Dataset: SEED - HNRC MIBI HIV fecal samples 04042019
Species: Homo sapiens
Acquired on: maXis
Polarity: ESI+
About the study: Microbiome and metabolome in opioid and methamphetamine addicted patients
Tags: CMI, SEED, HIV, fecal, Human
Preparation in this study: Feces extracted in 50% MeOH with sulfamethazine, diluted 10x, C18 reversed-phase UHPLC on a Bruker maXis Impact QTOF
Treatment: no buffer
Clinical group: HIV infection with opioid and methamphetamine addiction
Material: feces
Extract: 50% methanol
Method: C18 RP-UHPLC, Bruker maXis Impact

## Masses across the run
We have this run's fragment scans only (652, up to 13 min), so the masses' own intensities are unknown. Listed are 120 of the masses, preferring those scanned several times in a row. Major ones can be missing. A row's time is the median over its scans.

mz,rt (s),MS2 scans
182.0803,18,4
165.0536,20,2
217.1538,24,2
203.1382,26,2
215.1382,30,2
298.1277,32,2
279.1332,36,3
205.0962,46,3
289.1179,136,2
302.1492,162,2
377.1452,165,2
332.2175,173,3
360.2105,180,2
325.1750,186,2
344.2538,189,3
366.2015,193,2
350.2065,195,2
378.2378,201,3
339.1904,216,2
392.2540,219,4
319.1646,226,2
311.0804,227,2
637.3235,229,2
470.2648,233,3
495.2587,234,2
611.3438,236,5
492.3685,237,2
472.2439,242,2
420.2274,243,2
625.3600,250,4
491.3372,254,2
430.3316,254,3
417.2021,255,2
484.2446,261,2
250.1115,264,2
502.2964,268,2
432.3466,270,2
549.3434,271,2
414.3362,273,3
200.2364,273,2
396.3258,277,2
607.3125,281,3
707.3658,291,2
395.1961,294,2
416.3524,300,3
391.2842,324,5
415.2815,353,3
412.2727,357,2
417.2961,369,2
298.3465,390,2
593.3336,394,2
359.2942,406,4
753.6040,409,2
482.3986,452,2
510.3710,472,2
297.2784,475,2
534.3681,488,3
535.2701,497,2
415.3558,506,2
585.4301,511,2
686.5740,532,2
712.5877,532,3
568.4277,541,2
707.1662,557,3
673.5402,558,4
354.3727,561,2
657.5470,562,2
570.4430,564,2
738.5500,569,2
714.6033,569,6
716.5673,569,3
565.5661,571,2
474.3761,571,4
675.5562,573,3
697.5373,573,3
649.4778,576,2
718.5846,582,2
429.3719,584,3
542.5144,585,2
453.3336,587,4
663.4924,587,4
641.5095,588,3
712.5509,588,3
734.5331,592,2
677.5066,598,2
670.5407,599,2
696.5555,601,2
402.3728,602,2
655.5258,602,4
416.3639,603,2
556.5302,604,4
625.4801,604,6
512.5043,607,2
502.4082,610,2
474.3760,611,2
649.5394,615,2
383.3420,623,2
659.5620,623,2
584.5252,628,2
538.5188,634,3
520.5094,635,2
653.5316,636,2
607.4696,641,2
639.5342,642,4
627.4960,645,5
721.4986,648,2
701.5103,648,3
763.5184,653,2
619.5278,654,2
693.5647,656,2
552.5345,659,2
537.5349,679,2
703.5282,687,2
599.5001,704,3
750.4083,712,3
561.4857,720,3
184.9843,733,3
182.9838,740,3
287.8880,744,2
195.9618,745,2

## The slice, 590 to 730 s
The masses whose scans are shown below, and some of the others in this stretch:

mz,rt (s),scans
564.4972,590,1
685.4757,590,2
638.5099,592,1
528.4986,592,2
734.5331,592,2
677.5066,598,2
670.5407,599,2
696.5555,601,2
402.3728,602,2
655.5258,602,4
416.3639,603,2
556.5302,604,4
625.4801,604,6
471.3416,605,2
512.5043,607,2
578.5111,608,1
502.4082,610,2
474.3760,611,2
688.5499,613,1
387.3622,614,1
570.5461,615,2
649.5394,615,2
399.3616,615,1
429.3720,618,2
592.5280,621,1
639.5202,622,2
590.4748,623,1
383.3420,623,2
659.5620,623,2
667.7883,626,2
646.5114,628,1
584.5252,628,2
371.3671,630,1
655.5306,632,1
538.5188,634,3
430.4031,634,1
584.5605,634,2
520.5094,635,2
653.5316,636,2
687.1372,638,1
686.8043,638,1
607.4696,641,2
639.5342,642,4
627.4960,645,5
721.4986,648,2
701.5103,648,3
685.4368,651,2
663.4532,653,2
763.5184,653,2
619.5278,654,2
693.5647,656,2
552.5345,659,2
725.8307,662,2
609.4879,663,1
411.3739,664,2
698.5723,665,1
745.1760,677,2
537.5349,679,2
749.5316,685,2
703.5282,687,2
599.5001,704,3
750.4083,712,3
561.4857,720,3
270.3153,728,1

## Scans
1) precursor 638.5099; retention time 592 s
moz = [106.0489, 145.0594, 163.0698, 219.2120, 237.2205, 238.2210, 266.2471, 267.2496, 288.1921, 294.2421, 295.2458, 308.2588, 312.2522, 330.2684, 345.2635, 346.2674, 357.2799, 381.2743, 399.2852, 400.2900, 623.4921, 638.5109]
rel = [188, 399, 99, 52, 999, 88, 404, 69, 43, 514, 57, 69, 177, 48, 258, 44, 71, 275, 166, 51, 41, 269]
Fragments with one fitting formula: 145.0594 C5H9N2O3+, 106.0489 C3H8NO3+.

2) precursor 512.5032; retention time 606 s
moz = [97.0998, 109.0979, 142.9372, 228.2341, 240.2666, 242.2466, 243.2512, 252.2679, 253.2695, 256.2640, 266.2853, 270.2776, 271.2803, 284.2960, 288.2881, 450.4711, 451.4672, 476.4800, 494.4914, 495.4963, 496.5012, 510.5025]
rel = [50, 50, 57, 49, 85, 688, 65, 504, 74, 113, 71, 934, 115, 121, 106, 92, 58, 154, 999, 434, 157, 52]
Ion C32H66NO3+, likely [M+H]+ of C32H65NO3; structure open. Class: Sphingolipids.
Assigned peaks: 97.0998 = C7H13+ | 240.2666 = C16H34N+ | 242.2466 = C15H32NO+ | 252.2679 = C17H34N+ | 270.2776 = C17H36NO+ | 288.2881 = C17H38NO2+ | 476.4800 = C32H62NO+ loss of 2 H2O | 494.4914 = C32H64NO2+ loss of H2O

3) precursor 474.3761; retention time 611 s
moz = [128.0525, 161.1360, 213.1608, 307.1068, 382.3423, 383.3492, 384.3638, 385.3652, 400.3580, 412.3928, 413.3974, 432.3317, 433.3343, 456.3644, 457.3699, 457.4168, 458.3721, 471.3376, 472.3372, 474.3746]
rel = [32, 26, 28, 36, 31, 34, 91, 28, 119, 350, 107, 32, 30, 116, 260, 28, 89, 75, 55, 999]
Candidate ion formulas, none certain: C30H52NOS+ 0.52. If right, neutral C30H51NOS, [M+H]+. If C30H52NOS+: assigned product ions: 456.3644 C30H50NS+, 412.3928 C29H50N+, 382.3423 C27H44N+, 128.0525 C6H10NS+. Neutral losses: H2O to 456.3644.

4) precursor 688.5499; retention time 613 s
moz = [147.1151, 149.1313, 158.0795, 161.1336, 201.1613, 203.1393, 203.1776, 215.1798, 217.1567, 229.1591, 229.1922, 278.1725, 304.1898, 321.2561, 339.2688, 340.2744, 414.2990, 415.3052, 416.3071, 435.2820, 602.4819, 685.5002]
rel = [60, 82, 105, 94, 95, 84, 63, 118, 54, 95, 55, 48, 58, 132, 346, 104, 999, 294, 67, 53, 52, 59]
Ion C42H74NO6+, likely [M+H]+ of C42H73NO6; structure open. Class: Steroids and steroid derivatives.
Assigned peaks: 147.1151 = C11H15+ | 149.1313 = C11H17+ | 158.0795 = C7H12NO3+ | 201.1613 = C15H21+ | 203.1776 = C15H23+ | 217.1567 = C15H21O+ | 229.1922 = C17H25+ | 278.1725 = C16H24NO3+ | 304.1898 = C18H26NO3+ | 321.2561 = C24H33+ | 414.2990 = C26H40NO3+
Chance of each structure for C42H73NO6 [M+H]+: CCCCCCCCCCCCCCCC(=O)OC1CCC2(C)C(CCC3C2CC(O)C2(C)C(C(C)CCC(=O)NCC(=O)O)CCC32)C1, p=0.45 | other, p=0.55

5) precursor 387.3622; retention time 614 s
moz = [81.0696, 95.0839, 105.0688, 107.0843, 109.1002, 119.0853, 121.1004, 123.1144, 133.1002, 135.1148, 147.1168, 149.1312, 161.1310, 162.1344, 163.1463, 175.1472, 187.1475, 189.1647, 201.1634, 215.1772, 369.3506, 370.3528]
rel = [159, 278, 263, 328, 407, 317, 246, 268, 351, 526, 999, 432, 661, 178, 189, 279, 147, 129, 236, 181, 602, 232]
Ion C27H47O+, likely [M+H]+ of C27H46O; structure open. Class: Steroids and steroid derivatives.
Assigned peaks: 81.0696 = C6H9+ | 95.0839 = C7H11+ | 105.0688 = C8H9+ | 107.0843 = C8H11+ | 109.1002 = C8H13+ | 119.0853 = C9H11+ | 121.1004 = C9H13+ | 133.1002 = C10H13+ | 149.1312 = C11H17+ | 161.1310 = C12H17+ | 163.1463 = C12H19+ | 175.1472 = C13H19+ | 187.1475 = C14H19+ | 201.1634 = C15H21+ | 215.1772 = C16H23+ | 369.3506 = C27H45+ loss of H2O
Chance of each structure for C27H46O [M+H]+: Cholestan-3-One, CC(C)CCCC(C)C1CCC2C3CCC4CC(=O)CCC4(C)C3CCC12C, p=0.29 | CC(C)CCCC(C)C1CCC2C3CCC4CC(O)CCC45CC35CCC12C, p=0.05 | other, p=0.66

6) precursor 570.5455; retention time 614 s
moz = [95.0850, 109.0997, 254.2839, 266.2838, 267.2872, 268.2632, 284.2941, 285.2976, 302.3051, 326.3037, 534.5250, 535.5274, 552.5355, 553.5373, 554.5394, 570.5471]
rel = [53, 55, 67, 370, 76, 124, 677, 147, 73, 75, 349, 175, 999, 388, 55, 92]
The ion is C35H72NO4+. This scan alone may not settle the call.

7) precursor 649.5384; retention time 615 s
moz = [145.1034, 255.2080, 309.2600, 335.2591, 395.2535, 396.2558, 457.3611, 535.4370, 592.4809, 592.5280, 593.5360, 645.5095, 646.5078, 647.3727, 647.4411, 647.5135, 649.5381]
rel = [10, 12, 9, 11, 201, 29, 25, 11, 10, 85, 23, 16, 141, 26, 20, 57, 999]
Likely inorganic or metal-containing ion.

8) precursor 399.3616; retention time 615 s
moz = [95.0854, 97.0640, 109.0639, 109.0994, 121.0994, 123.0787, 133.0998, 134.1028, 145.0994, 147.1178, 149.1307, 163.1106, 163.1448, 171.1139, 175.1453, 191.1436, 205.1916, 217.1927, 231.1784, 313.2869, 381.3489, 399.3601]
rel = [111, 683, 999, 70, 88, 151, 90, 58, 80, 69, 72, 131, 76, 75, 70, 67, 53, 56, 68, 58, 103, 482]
Ion C28H47O+, likely [M+H]+ of C28H46O; structure open. Class: Steroids and steroid derivatives.
Assigned peaks: 95.0854 = C7H11+ | 97.0640 = C6H9O+ | 109.0639 = C7H9O+ | 109.0994 = C8H13+ | 121.0994 = C9H13+ | 123.0787 = C8H11O+ | 133.0998 = C10H13+ | 145.0994 = C11H13+ | 149.1307 = C11H17+ | 163.1106 = C11H15O+ | 217.1927 = C16H25+ | 313.2869 = C23H37+ loss of C5H10O | 381.3489 = C28H45+ loss of H2O | 399.3601 = precursor
Chance of each structure for C28H46O [M+H]+: campest-4-en-3-one, CC(C)C(C)CCC(C)C1CCC2C3CCC4=CC(=O)CCC4(C)C3CCC12C, p=0.48 | CCC(C)CCCC(C)C1CCC2C3CCC4=CC(=O)CCC4(C)C3CCC12C, p=0.10 | CCC(CCCC1CCC2C3CCC4=CC(=O)CCC4(C)C3CCC12C)C(C)C, p=0.04 | CC(C)CCCC(C)C1CCC2C3C(C)CC4=CC(=O)CCC4(C)C3CCC12C, p=0.04 | CC(C)CCCC(C)C1CCC2C3CC(C)C4=CC(=O)CCC4(C)C3CCC12C, p=0.04 | other, p=0.30

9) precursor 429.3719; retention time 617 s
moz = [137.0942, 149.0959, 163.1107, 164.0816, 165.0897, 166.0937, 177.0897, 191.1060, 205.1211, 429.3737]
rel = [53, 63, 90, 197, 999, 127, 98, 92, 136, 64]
Ion C29H49O2+, likely [M+H]+ of C29H48O2; structure open. Class: Prenol lipids.
Assigned peaks: 137.0942 = C9H13O+ | 149.0959 = C10H13O+ | 163.1107 = C11H15O+ | 164.0816 = C10H12O2+• | 165.0897 = C10H13O2+ | 177.0897 = C11H13O2+ | 191.1060 = C12H15O2+ | 205.1211 = C13H17O2+ | 429.3737 = precursor

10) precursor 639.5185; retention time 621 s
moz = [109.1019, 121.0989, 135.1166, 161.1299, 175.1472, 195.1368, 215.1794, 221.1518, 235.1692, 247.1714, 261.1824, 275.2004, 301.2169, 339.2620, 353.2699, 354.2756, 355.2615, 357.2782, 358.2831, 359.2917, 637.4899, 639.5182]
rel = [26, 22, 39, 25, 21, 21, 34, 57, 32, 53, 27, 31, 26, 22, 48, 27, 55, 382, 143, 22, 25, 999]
Fragments with one fitting formula: 135.1166 C10H15+.

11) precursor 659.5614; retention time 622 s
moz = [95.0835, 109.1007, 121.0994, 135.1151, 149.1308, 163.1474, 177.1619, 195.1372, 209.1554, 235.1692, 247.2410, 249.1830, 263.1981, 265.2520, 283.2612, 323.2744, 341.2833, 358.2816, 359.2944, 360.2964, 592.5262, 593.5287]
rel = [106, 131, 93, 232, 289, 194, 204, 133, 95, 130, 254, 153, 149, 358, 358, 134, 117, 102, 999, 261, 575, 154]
Ion C42H75O5+, likely [M+H]+ of C42H74O5; structure open.

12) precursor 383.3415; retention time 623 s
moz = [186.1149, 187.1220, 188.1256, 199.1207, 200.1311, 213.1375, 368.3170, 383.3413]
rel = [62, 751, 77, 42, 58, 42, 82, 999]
Tentative composition C26H43N2+.
Assigned peaks: 187.1220 = C12H15N2+ | 199.1207 = C13H15N2+ | 213.1375 = C14H17N2+ | 368.3170 = C25H40N2+• | 383.3413 = precursor

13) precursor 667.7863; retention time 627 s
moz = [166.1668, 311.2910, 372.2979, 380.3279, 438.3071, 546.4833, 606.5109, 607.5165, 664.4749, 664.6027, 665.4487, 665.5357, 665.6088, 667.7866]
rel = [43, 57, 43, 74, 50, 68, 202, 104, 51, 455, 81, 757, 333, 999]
Likely inorganic or metal-containing ion. This scan alone may not settle the call.

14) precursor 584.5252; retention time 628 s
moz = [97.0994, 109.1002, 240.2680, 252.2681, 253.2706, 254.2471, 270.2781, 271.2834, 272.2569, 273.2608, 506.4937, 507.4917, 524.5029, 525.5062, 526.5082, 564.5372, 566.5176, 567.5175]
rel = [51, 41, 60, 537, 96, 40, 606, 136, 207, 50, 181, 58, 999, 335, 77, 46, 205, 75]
Ion C35H70NO5+, likely [M+H]+ of C35H69NO5; structure open.
Assigned peaks: 109.1002 = C8H13+ | 240.2680 = C16H34N+ | 252.2681 = C17H34N+ | 254.2471 = C16H32NO+ | 270.2781 = C17H36NO+ | 272.2569 = C16H34NO2+

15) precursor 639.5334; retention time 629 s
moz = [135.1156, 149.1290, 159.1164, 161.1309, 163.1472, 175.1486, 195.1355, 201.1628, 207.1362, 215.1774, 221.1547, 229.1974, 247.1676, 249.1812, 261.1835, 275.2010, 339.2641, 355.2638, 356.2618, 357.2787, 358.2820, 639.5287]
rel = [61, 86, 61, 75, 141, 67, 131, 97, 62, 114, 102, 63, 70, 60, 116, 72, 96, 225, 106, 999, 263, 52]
Tentative composition C42H71O4+.

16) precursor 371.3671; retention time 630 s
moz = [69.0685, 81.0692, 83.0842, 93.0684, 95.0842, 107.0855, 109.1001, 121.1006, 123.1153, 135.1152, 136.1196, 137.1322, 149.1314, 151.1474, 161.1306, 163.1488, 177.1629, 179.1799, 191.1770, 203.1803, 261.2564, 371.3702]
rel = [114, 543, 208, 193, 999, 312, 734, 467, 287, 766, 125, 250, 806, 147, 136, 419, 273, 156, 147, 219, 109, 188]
The ion is C27H47+. Class: Steroids and steroid derivatives.
Assigned peaks: 69.0685 = C5H9+ | 81.0692 = C6H9+ | 83.0842 = C6H11+ | 93.0684 = C7H9+ | 95.0842 = C7H11+ | 107.0855 = C8H11+ | 109.1001 = C8H13+ | 121.1006 = C9H13+ | 123.1153 = C9H15+ | 135.1152 = C10H15+ | 137.1322 = C10H17+ | 149.1314 = C11H17+ | 151.1474 = C11H19+ | 161.1306 = C12H17+ | 177.1629 = C13H21+ | 191.1770 = C14H23+ | 261.2564 = C19H33+

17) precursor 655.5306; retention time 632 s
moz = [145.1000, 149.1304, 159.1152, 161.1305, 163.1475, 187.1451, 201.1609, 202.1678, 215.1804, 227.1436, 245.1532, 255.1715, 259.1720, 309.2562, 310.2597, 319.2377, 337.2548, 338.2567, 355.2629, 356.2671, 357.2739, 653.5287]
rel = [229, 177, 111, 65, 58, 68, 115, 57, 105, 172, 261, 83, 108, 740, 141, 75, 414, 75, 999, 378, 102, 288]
The ion is C42H71O5+. This scan alone may not settle the call.

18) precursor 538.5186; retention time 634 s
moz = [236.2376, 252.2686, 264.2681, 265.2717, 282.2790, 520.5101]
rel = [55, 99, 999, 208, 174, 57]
The fragments point to ceramide: Cer 18:1;O2/16:0, C34H67NO3, [M+H]+. Double-bond positions are not determined.

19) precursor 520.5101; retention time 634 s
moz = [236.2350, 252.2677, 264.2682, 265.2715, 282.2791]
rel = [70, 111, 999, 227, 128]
Comes out with scan 18, and together they fit one molecule, C34H67NO3, as [M+H]+ there and [M+H-H2O]+ here. Cer 18:1;O2/16:0, C34H67NO3, [M+H-H2O]+; ceramide by its class-specific fragments.
Assigned peaks: 236.2350 = C16H30N+ | 252.2677 = C17H34N+

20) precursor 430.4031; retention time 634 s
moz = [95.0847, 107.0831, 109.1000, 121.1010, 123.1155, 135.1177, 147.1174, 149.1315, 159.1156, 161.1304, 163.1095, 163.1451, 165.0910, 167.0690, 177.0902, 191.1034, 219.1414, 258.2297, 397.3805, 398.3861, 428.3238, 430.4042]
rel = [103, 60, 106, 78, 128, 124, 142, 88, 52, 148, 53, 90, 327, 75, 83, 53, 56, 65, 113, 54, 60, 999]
Fragments with one fitting formula: 161.1304 C12H17+, 159.1156 C12H15+, 149.1315 C11H17+, 123.1155 C9H15+, 121.1010 C9H13+, 109.1000 C8H13+, 95.0847 C7H11+.

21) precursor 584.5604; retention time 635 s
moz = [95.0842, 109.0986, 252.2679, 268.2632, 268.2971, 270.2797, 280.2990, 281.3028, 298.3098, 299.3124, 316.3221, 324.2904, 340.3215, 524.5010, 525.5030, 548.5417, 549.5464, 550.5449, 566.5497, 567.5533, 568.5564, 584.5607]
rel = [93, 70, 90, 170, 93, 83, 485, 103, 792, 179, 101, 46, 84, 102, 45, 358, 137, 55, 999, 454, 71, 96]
The ion is C36H74NO4+. This scan alone may not settle the call.
Assigned peaks: 95.0842 = C7H11+ | 252.2679 = C17H34N+ | 268.2971 = C18H38N+ | 280.2990 = C19H38N+ | 298.3098 = C19H40NO+ | 524.5010 = C33H66NO3+ loss of C3H8O | 584.5607 = precursor

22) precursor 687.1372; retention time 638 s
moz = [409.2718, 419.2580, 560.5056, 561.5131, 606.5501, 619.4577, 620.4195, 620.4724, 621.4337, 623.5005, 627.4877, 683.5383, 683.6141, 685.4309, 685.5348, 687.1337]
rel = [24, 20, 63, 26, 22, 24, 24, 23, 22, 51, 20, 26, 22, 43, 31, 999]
Likely inorganic or metal-containing ion. This scan alone may not settle the call.

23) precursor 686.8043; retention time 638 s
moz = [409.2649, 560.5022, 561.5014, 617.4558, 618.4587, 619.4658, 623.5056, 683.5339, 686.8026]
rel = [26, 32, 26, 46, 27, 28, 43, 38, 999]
Likely inorganic or metal-containing ion. This scan alone may not settle the call.

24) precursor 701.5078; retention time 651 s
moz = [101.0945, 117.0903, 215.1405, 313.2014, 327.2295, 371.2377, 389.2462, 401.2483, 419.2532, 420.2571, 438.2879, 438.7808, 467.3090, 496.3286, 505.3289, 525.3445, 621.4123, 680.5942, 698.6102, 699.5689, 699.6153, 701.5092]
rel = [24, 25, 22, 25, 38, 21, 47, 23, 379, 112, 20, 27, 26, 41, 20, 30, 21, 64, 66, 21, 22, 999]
Tentative composition C44H70NaO5+. This scan alone may not settle the call.
Assigned peaks: 101.0945 = C6H13O+ | 117.0903 = C6H13O2+ | 215.1405 = C15H19O+ | 327.2295 = C22H31O2+ | 389.2462 = C27H33O2+ | 467.3090 = C28H44NaO4+ | 505.3289 = C33H45O4+ | 701.5092 = precursor

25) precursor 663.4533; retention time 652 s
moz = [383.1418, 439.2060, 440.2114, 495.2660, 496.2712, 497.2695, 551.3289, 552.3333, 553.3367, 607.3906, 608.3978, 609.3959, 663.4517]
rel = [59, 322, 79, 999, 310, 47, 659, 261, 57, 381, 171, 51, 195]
The ion is C42H64O4P+. This scan alone may not settle the call.

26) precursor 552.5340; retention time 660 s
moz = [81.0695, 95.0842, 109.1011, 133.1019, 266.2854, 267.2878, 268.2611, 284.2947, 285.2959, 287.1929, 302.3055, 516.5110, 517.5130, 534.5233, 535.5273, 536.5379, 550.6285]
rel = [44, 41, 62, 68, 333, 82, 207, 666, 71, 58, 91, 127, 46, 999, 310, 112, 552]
Tentatively the lipid Cer 35:1;O2 (C35H69NO3, [M+H]+).

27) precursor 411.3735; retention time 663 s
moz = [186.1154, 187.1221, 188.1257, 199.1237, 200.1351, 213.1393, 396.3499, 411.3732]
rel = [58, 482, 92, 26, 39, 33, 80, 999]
Candidate ion formulas, none certain: C28H47N2+ 0.31.

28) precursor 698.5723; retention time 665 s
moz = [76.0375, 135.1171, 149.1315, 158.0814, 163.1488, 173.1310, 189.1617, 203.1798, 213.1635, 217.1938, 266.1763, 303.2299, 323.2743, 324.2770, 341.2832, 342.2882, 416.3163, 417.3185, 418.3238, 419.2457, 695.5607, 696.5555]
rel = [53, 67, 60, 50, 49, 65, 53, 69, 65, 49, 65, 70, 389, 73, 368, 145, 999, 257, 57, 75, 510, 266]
Fragments with one fitting formula: 173.1310 C13H17+, 149.1315 C11H17+.

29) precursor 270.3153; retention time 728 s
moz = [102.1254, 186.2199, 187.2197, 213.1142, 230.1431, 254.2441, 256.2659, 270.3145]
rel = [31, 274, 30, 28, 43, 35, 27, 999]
The ion is C18H40N+. Class: Organonitrogen compounds.
Assigned peaks: 186.2199 = C12H28N+ loss of C6H12 | 270.3145 = precursor

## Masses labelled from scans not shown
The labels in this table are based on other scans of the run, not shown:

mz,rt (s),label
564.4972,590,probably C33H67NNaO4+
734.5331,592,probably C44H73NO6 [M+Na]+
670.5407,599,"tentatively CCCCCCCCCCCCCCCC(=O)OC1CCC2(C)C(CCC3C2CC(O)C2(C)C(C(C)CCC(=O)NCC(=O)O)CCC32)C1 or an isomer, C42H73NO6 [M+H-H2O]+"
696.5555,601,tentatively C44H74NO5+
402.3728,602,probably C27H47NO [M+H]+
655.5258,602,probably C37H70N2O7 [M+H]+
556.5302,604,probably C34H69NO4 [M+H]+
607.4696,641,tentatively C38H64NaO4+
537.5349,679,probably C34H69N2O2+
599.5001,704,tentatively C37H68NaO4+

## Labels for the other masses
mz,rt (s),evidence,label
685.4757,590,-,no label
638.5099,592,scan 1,no label
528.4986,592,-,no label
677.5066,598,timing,probably [M+Na]+ of the molecule that gives 655.5258 (C37H70N2O7)
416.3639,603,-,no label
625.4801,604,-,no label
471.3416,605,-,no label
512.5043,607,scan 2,probably C32H65NO3 [M+H]+
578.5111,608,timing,probably [M+Na]+ of the molecule that gives 556.5302 (C34H69NO4)
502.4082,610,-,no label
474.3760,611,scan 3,no label
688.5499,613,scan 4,probably C42H73NO6 [M+H]+
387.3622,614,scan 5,probably C27H46O [M+H]+
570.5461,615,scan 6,probably C35H72NO4+
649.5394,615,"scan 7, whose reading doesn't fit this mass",no label
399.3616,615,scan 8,probably C28H46O [M+H]+
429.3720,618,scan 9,probably C29H48O2 [M+H]+
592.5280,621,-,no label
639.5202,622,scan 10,no label
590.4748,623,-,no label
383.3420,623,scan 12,tentatively C26H43N2+
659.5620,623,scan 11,probably C42H74O5 [M+H]+
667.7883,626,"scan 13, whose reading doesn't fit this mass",no label
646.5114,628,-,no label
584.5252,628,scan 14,probably C35H69NO5 [M+H]+
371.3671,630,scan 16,C27H47+
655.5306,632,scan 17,probably C42H71O5+
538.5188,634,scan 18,"Cer 18:1;O2/16:0, C34H67NO3 [M+H]+"
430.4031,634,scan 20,no label
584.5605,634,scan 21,probably C36H74NO4+
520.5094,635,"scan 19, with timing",probably [M+H-H2O]+ of the molecule that gives 538.5188 (Cer 18:1;O2/16:0)
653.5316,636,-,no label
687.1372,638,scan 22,probably an inorganic or metal-containing ion
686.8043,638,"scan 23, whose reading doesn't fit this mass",no label
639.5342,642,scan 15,tentatively C42H71O4+
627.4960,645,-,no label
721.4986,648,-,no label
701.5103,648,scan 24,tentatively C44H70NaO5+
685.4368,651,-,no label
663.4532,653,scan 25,probably C42H64O4P+
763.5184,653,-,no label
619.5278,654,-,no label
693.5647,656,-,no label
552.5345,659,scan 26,"tentatively Cer 35:1;O2, C35H69NO3 [M+H]+"
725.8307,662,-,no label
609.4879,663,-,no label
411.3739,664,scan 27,no label
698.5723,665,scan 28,no label
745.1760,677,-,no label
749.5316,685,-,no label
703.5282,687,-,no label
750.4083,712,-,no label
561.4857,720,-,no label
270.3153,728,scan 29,C18H40N+

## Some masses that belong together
- At 602 s, 2 masses probably come from one molecule, C37H70N2O7: 655.5258 [M+H]+ and 677.5066 [M+Na]+.
- At 604 s, 2 masses probably come from one molecule, C34H69NO4: 556.5302 [M+H]+ and 578.5111 [M+Na]+.
- At 634 s, 2 masses probably come from one molecule, Cer 18:1;O2/16:0 (C34H67NO3): 538.5188 [M+H]+ and 520.5094 [M+H-H2O]+.